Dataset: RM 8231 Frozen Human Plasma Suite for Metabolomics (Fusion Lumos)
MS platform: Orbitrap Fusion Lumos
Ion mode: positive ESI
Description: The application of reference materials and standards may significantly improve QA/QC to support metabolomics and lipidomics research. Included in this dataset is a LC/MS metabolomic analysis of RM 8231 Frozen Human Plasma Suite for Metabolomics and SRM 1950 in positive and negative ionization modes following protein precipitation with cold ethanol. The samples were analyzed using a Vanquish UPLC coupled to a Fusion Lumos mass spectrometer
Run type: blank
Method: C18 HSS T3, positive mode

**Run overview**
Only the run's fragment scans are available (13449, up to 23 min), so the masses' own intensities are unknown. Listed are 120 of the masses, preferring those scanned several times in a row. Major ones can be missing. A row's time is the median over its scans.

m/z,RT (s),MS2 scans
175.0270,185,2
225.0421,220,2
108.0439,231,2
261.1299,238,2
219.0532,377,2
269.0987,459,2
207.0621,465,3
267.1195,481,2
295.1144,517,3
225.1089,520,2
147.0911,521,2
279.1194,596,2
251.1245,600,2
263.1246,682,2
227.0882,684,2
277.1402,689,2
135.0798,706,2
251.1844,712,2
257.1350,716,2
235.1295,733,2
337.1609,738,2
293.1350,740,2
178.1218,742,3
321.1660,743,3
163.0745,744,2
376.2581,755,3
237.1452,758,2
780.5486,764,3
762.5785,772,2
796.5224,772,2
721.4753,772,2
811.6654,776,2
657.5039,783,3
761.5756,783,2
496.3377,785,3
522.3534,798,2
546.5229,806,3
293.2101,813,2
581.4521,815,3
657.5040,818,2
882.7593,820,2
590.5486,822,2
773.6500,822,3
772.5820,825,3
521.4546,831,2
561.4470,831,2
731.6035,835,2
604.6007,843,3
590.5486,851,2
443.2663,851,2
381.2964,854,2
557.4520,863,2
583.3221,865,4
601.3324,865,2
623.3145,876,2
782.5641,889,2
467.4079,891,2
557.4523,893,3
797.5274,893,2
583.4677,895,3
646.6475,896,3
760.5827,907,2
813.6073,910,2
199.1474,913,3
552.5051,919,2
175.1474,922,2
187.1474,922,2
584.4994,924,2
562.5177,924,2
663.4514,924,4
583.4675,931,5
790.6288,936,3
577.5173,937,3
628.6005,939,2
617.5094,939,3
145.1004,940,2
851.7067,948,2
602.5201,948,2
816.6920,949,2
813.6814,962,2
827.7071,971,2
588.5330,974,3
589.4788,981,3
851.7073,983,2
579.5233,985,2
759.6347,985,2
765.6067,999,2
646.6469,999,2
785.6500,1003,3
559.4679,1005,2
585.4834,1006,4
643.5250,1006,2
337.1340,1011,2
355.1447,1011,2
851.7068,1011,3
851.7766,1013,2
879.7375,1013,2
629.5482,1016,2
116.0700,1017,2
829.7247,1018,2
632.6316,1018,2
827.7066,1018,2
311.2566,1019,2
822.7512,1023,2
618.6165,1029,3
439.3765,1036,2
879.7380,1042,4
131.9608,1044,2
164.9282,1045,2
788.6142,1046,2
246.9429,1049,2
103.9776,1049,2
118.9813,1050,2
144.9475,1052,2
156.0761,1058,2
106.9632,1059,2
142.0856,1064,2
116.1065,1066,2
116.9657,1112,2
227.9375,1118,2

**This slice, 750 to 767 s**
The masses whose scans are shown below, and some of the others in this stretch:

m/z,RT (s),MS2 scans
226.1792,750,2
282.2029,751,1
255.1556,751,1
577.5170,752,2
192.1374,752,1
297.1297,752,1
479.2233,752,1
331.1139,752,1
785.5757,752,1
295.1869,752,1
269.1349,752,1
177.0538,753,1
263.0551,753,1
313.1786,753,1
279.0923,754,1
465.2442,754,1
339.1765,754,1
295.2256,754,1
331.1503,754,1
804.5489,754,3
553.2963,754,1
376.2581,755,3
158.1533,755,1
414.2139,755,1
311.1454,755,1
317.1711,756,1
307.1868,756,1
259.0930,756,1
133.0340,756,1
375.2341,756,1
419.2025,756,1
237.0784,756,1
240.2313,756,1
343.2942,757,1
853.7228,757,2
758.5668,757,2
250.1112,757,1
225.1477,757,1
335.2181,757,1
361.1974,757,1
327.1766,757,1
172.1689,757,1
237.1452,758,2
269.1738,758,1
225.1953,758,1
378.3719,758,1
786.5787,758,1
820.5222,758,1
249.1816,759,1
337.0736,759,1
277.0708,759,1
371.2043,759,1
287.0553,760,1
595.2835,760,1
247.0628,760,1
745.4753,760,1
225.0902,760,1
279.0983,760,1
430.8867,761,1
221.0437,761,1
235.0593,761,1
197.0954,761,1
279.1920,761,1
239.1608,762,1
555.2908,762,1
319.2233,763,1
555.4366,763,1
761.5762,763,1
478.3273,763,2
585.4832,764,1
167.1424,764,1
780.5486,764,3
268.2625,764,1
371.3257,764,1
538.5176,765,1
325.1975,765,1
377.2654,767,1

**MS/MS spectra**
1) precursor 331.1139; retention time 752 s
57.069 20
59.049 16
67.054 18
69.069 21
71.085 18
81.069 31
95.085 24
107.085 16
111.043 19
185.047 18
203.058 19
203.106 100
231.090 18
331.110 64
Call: Ion formula probably C16H20NaO6+.
Peak formulas, by exact mass: 57.069 C4H9+ | 59.049 C3H7O+ | 67.054 C5H7+ | 69.069 C5H9+ | 71.085 C5H11+ | 81.069 C6H9+ | 95.085 C7H11+ | 107.085 C8H11+ | 111.043 C6H7O2+ | 203.106 C13H15O2+ | 331.110 C16H20NaO6+ (precursor)

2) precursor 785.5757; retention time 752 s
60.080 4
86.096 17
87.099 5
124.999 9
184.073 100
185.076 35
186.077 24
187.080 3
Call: Ion formula probably C41H83N2NaO8P+. This ion alone may not settle the call.
Peak formulas, by exact mass: 60.080 C3H10N+ | 86.096 C5H12N+

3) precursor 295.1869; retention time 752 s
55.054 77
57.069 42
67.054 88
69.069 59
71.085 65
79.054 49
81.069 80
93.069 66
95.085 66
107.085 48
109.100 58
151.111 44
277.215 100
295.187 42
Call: Composition C15H28NaO4+; not identified further. This ion alone may not settle the call.
Peak formulas, by exact mass: 55.054 C4H7+ | 57.069 C4H9+ | 67.054 C5H7+ | 69.069 C5H9+ | 71.085 C5H11+ | 79.054 C6H7+ | 81.069 C6H9+ | 93.069 C7H9+ | 95.085 C7H11+ | 107.085 C8H11+ | 109.100 C8H13+ | 151.111 C10H15O+ | 295.187 C15H28NaO4+ (precursor)

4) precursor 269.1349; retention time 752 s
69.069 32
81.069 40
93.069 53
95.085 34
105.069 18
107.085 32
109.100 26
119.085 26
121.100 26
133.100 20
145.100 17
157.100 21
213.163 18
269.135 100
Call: Ion formula probably C12H22NaO5+. The call may need more than this one scan.
Peak formulas, by exact mass: 69.069 C5H9+ | 81.069 C6H9+ | 93.069 C7H9+ | 95.085 C7H11+ | 105.069 C8H9+ | 107.085 C8H11+ | 109.100 C8H13+ | 119.085 C9H11+ | 121.100 C9H13+ | 133.100 C10H13+ | 145.100 C11H13+ | 269.135 C12H22NaO5+ (precursor)

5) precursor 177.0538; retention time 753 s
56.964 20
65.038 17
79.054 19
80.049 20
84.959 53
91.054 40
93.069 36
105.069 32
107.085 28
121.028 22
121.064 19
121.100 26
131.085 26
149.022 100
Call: Composition C10H9O3+; not identified further.
Peak formulas, by exact mass: 65.038 C5H5+ | 79.054 C6H7+ (C4H2O3 lost) | 91.054 C7H7+ (C3H2O3 lost) | 93.069 C7H9+ (C3O3 lost) | 105.069 C8H9+ (C2O3 lost) | 121.028 C7H5O2+ (C3H4O lost) | 121.064 C8H9O+ (C2O2 lost) | 149.022 C8H5O3+ (C2H4 lost)

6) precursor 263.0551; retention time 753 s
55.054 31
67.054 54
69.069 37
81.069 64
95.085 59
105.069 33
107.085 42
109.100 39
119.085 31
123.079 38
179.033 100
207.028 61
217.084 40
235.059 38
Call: Mass differences fit CO to 235.059. Low-mass fragments fit 123.079 C8H11O+, 119.085 C9H11+, 107.085 C8H11+, 105.069 C8H9+, 67.054 C5H7+, 55.054 C4H7+. No confident formula. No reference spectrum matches.

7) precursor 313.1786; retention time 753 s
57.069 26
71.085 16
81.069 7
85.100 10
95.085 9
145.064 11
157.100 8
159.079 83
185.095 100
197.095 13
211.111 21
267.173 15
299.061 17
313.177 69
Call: Composition C20H25O3+; not identified further. Possibly formed in the source.
Peak formulas, by exact mass: 57.069 C4H9+ | 71.085 C5H11+ | 81.069 C6H9+ | 85.100 C6H13+ | 95.085 C7H11+ | 145.064 C10H9O+ | 157.100 C12H13+ | 159.079 C11H11O+ | 185.095 C13H13O+ | 197.095 C14H13O+ | 211.111 C15H15O+ | 267.173 C19H23O+ (CH2O2 lost) | 313.177 C20H25O3+ (precursor)

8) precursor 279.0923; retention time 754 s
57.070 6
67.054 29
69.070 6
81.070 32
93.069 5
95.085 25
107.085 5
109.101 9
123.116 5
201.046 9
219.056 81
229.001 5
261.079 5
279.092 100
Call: Composition C18H16OP+; not identified further.

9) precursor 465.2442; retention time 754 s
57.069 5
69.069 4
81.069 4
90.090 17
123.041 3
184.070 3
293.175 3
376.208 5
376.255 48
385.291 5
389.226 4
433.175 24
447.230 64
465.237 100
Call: Low-mass fragments fit 90.090 C4H12NO+, 81.069 C6H9+, 69.069 C5H9+, 57.069 C4H9+. No confident formula. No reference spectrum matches.

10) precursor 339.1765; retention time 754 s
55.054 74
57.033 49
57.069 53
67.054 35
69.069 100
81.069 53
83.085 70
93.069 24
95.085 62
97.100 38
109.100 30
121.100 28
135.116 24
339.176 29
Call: Ion formula probably C16H28NaO6+. The call may need more than this one scan.
Peak formulas, by exact mass: 55.054 C4H7+ | 57.033 C3H5O+ | 57.069 C4H9+ | 67.054 C5H7+ | 69.069 C5H9+ | 81.069 C6H9+ | 83.085 C6H11+ | 93.069 C7H9+ | 95.085 C7H11+ | 97.100 C7H13+ | 109.100 C8H13+ | 121.100 C9H13+ | 135.116 C10H15+ | 339.176 C16H28NaO6+ (precursor)

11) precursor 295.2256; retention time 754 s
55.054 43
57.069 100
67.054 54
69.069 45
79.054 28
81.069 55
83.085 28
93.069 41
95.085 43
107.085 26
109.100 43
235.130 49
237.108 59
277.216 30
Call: C18H31O3+; most likely C18H30O3 as [M+H]+. No structure assigned.
Peak formulas, by exact mass: 55.054 C4H7+ | 57.069 C4H9+ | 67.054 C5H7+ | 69.069 C5H9+ | 79.054 C6H7+ | 81.069 C6H9+ | 83.085 C6H11+ | 93.069 C7H9+ | 95.085 C7H11+ | 107.085 C8H11+ | 109.100 C8H13+

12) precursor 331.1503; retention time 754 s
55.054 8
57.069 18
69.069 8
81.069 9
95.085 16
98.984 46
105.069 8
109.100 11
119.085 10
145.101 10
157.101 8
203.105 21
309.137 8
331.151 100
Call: Ion formula probably C17H24NaO5+.
Peak formulas, by exact mass: 55.054 C4H7+ | 57.069 C4H9+ | 69.069 C5H9+ | 81.069 C6H9+ | 95.085 C7H11+ | 105.069 C8H9+ | 109.100 C8H13+ | 119.085 C9H11+ | 145.101 C11H13+ | 157.101 C12H13+ | 203.105 C13H15O2+ | 331.151 C17H24NaO5+ (precursor)

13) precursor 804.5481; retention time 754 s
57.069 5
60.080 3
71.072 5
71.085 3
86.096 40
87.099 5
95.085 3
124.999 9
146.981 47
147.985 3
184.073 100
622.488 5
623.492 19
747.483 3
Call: Ion formula probably C44H80NNaO8P+. Likely class: Glycerophospholipids.
Peak formulas, by exact mass: 57.069 C4H9+ | 86.096 C5H12N+ | 146.981 C2H5NaO4P+ | 622.488 C35H70NNaO4P+

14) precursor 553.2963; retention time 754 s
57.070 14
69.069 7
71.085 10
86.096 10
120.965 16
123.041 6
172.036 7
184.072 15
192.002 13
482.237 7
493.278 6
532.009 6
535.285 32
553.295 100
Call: Low-mass fragments fit 86.096 C5H12N+, 71.085 C5H11+, 69.069 C5H9+, 57.070 C4H9+. No confident formula. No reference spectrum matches.

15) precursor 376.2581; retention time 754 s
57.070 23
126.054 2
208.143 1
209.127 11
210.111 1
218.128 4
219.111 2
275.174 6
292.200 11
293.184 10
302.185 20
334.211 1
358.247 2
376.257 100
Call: Composition C21H34N3O3+; not identified further. Likely class: Benzene and substituted derivatives.
Peak formulas, by exact mass: 57.070 C4H9+ | 126.054 C6H8NO2+ | 208.143 C11H18N3O+ | 209.127 C11H17N2O2+ | 210.111 C11H16NO3+ | 218.128 C12H16N3O+ | 219.111 C12H15N2O2+ | 275.174 C16H23N2O2+ | 292.200 C16H26N3O2+ (C5H8O lost) | 293.184 C16H25N2O3+ (C5H9N lost) | 302.185 C17H24N3O2+ (C4H10O lost) | 334.211 C18H28N3O3+ (C3H6 lost) | 358.247 C21H32N3O2+ (H2O lost) | 376.257 C21H34N3O3+ (precursor)

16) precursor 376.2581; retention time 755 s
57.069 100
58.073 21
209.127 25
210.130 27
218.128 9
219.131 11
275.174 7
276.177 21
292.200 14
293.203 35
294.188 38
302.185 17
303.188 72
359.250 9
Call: [M+H]+ of C21H33N3O3; best candidate, uncertain: CC(C)(C)C(=O)Nc1cc(NC(=O)C(C)(C)C)cc(NC(=O)C(C)(C)C)c1.

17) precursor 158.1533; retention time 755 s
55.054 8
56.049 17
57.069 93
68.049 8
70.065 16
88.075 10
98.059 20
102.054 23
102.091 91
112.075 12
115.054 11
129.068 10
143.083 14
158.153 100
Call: C9H20NO+; most likely C9H19NO as [M+H]+. No structure assigned.
Peak formulas, by exact mass: 55.054 C4H7+ | 56.049 C3H6N+ | 57.069 C4H9+ | 68.049 C4H6N+ | 70.065 C4H8N+ (C5H12O lost) | 88.075 C4H10NO+ (C5H10 lost) | 102.091 C5H12NO+ (C4H8 lost) | 158.153 C9H20NO+ (precursor)

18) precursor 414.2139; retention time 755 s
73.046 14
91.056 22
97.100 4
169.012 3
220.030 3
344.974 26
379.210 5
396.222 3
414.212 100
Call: Appears at about the same time as scan 16, and together they fit one molecule, C21H33N3O3, as [M+H]+ there and [M+K]+ here. So this ion is probably C21H33KN3O3+.

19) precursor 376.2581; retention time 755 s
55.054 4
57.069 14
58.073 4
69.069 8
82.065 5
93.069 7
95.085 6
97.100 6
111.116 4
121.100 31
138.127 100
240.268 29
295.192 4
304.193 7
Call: Ion formula probably C21H34N3O3+.
Peak formulas, by exact mass: 55.054 C4H7+ | 57.069 C4H9+ | 69.069 C5H9+ | 82.065 C5H8N+ | 93.069 C7H9+ | 95.085 C7H11+ | 97.100 C7H13+ | 111.116 C8H15+ | 121.100 C9H13+ | 138.127 C9H16N+
Possible structures for C21H33N3O3 [M+H]+ (probability): COC(=O)CC(NC(=O)C1CC2CCCC(C)C2N1)C1CCC(C#N)CC1: 0.10 | not listed: 0.90

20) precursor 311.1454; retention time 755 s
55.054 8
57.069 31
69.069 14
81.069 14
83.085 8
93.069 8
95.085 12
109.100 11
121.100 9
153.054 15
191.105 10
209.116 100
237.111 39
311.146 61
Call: Ion formula probably C14H24NaO6+. This ion alone may not settle the call.
Peak formulas, by exact mass: 55.054 C4H7+ | 57.069 C4H9+ | 69.069 C5H9+ | 81.069 C6H9+ | 83.085 C6H11+ | 93.069 C7H9+ | 95.085 C7H11+ | 109.100 C8H13+ | 121.100 C9H13+ | 153.054 C8H9O3+ | 191.105 C12H15O2+ | 209.116 C12H17O3+ | 237.111 C13H17O4+ | 311.146 C14H24NaO6+ (precursor)

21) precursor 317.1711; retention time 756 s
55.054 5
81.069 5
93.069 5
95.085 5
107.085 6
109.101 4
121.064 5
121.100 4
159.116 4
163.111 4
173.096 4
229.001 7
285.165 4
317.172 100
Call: Ion formula probably C17H26NaO4+.
Peak formulas, by exact mass: 55.054 C4H7+ | 81.069 C6H9+ | 93.069 C7H9+ | 95.085 C7H11+ | 107.085 C8H11+ | 109.101 C8H13+ | 121.064 C8H9O+ | 121.100 C9H13+ | 159.116 C12H15+ | 163.111 C11H15O+ | 317.172 C17H26NaO4+ (precursor)
Possible structures for C17H26O4 [M+Na]+ (probability): Embelin, CCCCCCCCCCCC1=C(O)C(=O)C=C(O)C1=O: 0.13 | not listed: 0.87

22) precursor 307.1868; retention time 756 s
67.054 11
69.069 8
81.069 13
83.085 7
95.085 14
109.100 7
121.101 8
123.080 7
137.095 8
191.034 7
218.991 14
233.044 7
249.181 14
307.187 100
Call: Low-mass fragments fit 137.095 C9H13O+, 123.080 C8H11O+, 121.101 C9H13+, 109.100 C8H13+, 95.085 C7H11+, 83.085 C6H11+, 81.069 C6H9+, 69.069 C5H9+, 67.054 C5H7+. No confident formula. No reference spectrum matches.

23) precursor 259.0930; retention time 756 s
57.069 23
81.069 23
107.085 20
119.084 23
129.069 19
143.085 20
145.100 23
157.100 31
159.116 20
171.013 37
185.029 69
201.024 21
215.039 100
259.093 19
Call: C13H16NaO4+; most likely C13H16O4 as [M+Na]+. No structure assigned.
Peak formulas, by exact mass: 57.069 C4H9+ | 81.069 C6H9+ | 107.085 C8H11+ | 119.084 C9H11+ | 129.069 C10H9+ | 143.085 C11H11+ | 145.100 C11H13+ | 157.100 C12H13+ | 259.093 C13H16NaO4+ (precursor)

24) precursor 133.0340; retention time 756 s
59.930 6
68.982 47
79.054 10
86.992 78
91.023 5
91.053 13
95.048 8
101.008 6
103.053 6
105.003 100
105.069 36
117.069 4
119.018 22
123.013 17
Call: Probably not a sample metabolite as such: magnesium adduct ion, MgC3H9O4+.

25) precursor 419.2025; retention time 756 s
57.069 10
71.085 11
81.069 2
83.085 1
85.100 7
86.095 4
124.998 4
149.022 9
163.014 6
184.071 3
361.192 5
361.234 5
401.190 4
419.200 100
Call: Mass differences fit H2O to 401.190. Low-mass fragments fit 86.095 C5H12N+, 85.100 C6H13+, 83.085 C6H11+, 81.069 C6H9+, 71.085 C5H11+, 57.069 C4H9+. No confident formula. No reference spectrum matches.

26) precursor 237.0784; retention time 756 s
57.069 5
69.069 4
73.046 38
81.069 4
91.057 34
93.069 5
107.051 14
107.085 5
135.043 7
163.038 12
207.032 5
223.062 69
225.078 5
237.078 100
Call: Likely siloxane background ion.

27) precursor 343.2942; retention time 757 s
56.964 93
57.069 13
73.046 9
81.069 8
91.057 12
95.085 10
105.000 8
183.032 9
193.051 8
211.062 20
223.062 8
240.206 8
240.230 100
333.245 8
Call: Composition C19H39N2O3+; not identified further.

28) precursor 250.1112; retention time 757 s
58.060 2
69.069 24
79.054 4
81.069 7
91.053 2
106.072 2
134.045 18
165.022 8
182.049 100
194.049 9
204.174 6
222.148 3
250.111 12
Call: [M+H]+ of C11H15N5S; best candidate, uncertain: N-(3-methylbut-2-enyl)-2-methylsulfanyl-7H-purin-6-amine, CSc1nc(NCC=C(C)C)c2[nH]cnc2n1.
Peak formulas, by exact mass: 69.069 C5H9+ | 81.069 C6H9+ | 134.045 C5H4N5+ | 165.022 C6H5N4S+ (C5H11N lost) | 182.049 C6H8N5S+ (C5H8 lost) | 194.049 C7H8N5S+ (C4H8 lost) | 250.111 C11H16N5S+ (precursor)
Possible structures for C11H15N5S [M+H]+ (probability): N-(3-methylbut-2-enyl)-2-methylsulfanyl-7H-purin-6-amine, CSc1nc(NCC=C(C)C)c2[nH]cnc2n1: 0.51 | not listed: 0.49

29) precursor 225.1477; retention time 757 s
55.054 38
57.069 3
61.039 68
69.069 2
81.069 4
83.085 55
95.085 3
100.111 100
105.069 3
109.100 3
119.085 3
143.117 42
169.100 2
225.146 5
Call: Ion formula probably C13H21O3+. The call may need more than this one scan.

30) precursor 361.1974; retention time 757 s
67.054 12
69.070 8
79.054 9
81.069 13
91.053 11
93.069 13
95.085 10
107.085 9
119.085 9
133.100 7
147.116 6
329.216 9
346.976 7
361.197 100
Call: Ion formula probably C19H30NaO5+.
Peak formulas, by exact mass: 67.054 C5H7+ | 69.070 C5H9+ | 79.054 C6H7+ | 81.069 C6H9+ | 91.053 C7H7+ | 93.069 C7H9+ | 95.085 C7H11+ | 107.085 C8H11+ | 119.085 C9H11+ | 133.100 C10H13+ | 147.116 C11H15+ | 361.197 C19H30NaO5+ (precursor)

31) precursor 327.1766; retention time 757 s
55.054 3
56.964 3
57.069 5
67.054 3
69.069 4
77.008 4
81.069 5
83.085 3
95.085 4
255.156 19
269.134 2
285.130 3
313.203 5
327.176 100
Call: Ion formula probably C15H28NaO6+. This ion alone may not settle the call.
Peak formulas, by exact mass: 55.054 C4H7+ | 57.069 C4H9+ | 67.054 C5H7+ | 69.069 C5H9+ | 81.069 C6H9+ | 83.085 C6H11+ | 95.085 C7H11+ | 255.156 C12H24NaO4+ (C3H4O2 lost) | 269.134 C12H22NaO5+ (C3H6O lost) | 327.176 C15H28NaO6+ (precursor)

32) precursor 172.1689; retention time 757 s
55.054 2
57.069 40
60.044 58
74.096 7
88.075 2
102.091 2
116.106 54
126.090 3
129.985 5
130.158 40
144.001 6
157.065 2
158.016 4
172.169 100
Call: C10H22NO+; most likely C10H21NO as [M+H]+. No structure assigned. Likely class: Carboxylic acids and derivatives.
Peak formulas, by exact mass: 57.069 C4H9+ | 60.044 C2H6NO+ | 74.096 C4H12N+ (C6H10O lost) | 116.106 C6H14NO+ (C4H8 lost) | 130.158 C8H20N+ (C2H2O lost) | 172.169 C10H22NO+ (precursor)
Possible structures for C10H21NO [M+H]+ (probability): N,N-Dibutylacetamide, CCCCN(CCCC)C(C)=O: 0.27 | CCC(C)CCCCNC(C)=O (in silico): 0.03 | not listed: 0.70

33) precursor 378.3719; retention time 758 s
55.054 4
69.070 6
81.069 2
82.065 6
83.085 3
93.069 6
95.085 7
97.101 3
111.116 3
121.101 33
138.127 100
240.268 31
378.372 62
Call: Composition C25H48NO+; not identified further.
Peak formulas, by exact mass: 69.070 C5H9+ | 82.065 C5H8N+ | 93.069 C7H9+ | 95.085 C7H11+ | 121.101 C9H13+ | 138.127 C9H16N+ | 240.268 C16H34N+ | 378.372 C25H48NO+ (precursor)

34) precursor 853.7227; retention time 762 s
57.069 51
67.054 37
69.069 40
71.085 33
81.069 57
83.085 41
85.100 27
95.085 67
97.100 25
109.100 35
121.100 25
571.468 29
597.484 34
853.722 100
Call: Low-mass fragments fit 121.100 C9H13+, 109.100 C8H13+, 97.100 C7H13+, 95.085 C7H11+, 85.100 C6H13+, 83.085 C6H11+, 81.069 C6H9+, 71.085 C5H11+, 69.069 C5H9+, 67.054 C5H7+, 57.069 C4H9+. No confident formula. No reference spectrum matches.

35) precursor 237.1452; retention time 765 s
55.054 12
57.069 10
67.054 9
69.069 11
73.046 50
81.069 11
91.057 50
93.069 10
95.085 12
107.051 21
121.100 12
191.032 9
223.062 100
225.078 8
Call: Likely siloxane background ion.

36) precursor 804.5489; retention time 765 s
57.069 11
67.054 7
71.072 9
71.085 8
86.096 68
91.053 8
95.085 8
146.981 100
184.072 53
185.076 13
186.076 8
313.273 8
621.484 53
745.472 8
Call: C44H80NNaO8P+; most likely C44H80NO8P as [M+Na]+. No structure assigned. Likely class: Glycerophospholipids.
Peak formulas, by exact mass: 57.069 C4H9+ | 67.054 C5H7+ | 71.085 C5H11+ | 86.096 C5H12N+ | 91.053 C7H7+ | 95.085 C7H11+ | 146.981 C2H5NaO4P+ | 313.273 C19H37O3+ | 621.484 C41H65O4+ | 745.472 C41H71NaO8P+ (C3H9N lost)

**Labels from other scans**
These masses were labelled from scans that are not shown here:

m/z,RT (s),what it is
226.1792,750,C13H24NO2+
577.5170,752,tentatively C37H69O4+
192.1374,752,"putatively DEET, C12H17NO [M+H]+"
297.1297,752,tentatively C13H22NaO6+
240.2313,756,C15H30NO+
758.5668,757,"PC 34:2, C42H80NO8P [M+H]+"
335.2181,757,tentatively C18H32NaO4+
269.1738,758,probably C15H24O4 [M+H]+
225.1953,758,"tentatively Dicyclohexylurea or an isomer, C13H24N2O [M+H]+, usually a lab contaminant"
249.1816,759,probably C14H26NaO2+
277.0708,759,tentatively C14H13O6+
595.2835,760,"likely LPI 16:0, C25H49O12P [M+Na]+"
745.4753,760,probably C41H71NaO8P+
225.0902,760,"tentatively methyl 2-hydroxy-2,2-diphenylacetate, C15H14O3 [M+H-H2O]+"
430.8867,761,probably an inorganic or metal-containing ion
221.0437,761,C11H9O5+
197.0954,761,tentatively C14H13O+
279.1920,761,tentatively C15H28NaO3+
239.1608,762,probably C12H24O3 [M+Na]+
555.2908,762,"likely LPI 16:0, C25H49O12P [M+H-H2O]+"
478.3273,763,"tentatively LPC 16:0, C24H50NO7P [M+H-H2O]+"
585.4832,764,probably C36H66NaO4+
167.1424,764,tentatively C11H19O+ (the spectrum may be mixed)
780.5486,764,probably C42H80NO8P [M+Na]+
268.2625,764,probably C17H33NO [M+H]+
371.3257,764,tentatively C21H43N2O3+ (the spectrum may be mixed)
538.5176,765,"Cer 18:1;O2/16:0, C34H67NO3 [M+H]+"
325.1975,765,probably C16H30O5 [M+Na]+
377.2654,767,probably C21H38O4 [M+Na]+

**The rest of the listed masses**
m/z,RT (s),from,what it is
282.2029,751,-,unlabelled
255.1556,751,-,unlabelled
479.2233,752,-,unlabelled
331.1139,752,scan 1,tentatively C16H20NaO6+
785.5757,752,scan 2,tentatively C41H83N2NaO8P+
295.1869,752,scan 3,probably C15H28NaO4+
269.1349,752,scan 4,tentatively C12H22NaO5+
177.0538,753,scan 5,C10H9O3+
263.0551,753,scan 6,unlabelled
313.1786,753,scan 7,C20H25O3+
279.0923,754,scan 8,probably C18H16OP+
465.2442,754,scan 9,unlabelled
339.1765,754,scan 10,tentatively C16H28NaO6+
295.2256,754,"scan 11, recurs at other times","probably C18H30O3 [M+H]+ (perhaps background, or a peak's tail)"
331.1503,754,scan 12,tentatively C17H24NaO5+
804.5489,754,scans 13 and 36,probably C44H80NO8P [M+Na]+
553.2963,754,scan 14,unlabelled
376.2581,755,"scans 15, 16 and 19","tentatively CC(C)(C)C(=O)Nc1cc(NC(=O)C(C)(C)C)cc(NC(=O)C(C)(C)C)c1, C21H33N3O3 [M+H]+, usually a lab contaminant"
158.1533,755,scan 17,probably C9H19NO [M+H]+
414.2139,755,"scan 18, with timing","probably [M+K]+ of the molecule that gives 376.2581 (C21H33N3O3), usually a lab contaminant"
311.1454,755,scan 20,tentatively C14H24NaO6+
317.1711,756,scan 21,tentatively C17H26NaO4+
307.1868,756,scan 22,unlabelled
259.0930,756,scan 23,probably C13H16O4 [M+Na]+
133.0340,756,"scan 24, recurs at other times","probably a magnesium adduct ion (perhaps background, or a peak's tail)"
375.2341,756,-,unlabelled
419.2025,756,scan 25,unlabelled
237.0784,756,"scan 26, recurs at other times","probably a siloxane background ion (perhaps background, or a peak's tail)"
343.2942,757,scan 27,probably C19H39N2O3+
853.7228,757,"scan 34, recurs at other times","unlabelled (perhaps background, or a peak's tail)"
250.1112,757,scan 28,"tentatively N-(3-methylbut-2-enyl)-2-methylsulfanyl-7H-purin-6-amine, C11H15N5S [M+H]+"
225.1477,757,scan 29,tentatively C13H21O3+
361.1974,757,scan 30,tentatively C19H30NaO5+
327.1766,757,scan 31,tentatively C15H28NaO6+
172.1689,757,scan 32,probably C10H21NO [M+H]+
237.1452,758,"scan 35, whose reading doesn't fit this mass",unlabelled
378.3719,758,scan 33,C25H48NO+
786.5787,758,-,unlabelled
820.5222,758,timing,probably [M+K]+ of the molecule that gives 804.5489 (C44H80NO8P)
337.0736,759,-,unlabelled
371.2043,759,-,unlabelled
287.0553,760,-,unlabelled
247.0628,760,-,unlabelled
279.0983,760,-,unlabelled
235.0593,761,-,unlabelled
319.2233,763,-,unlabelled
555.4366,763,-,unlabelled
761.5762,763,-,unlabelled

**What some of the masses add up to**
- At 754 s, 2 masses probably come from one molecule, C44H80NO8P: 804.5489 [M+Na]+ and 820.5222 [M+K]+.
- At 755 s, 2 masses probably come from one molecule, tentatively CC(C)(C)C(=O)Nc1cc(NC(=O)C(C)(C)C)cc(NC(=O)C(C)(C)C)c1 (C21H33N3O3), usually a lab contaminant: 376.2581 [M+H]+ and 414.2139 [M+K]+.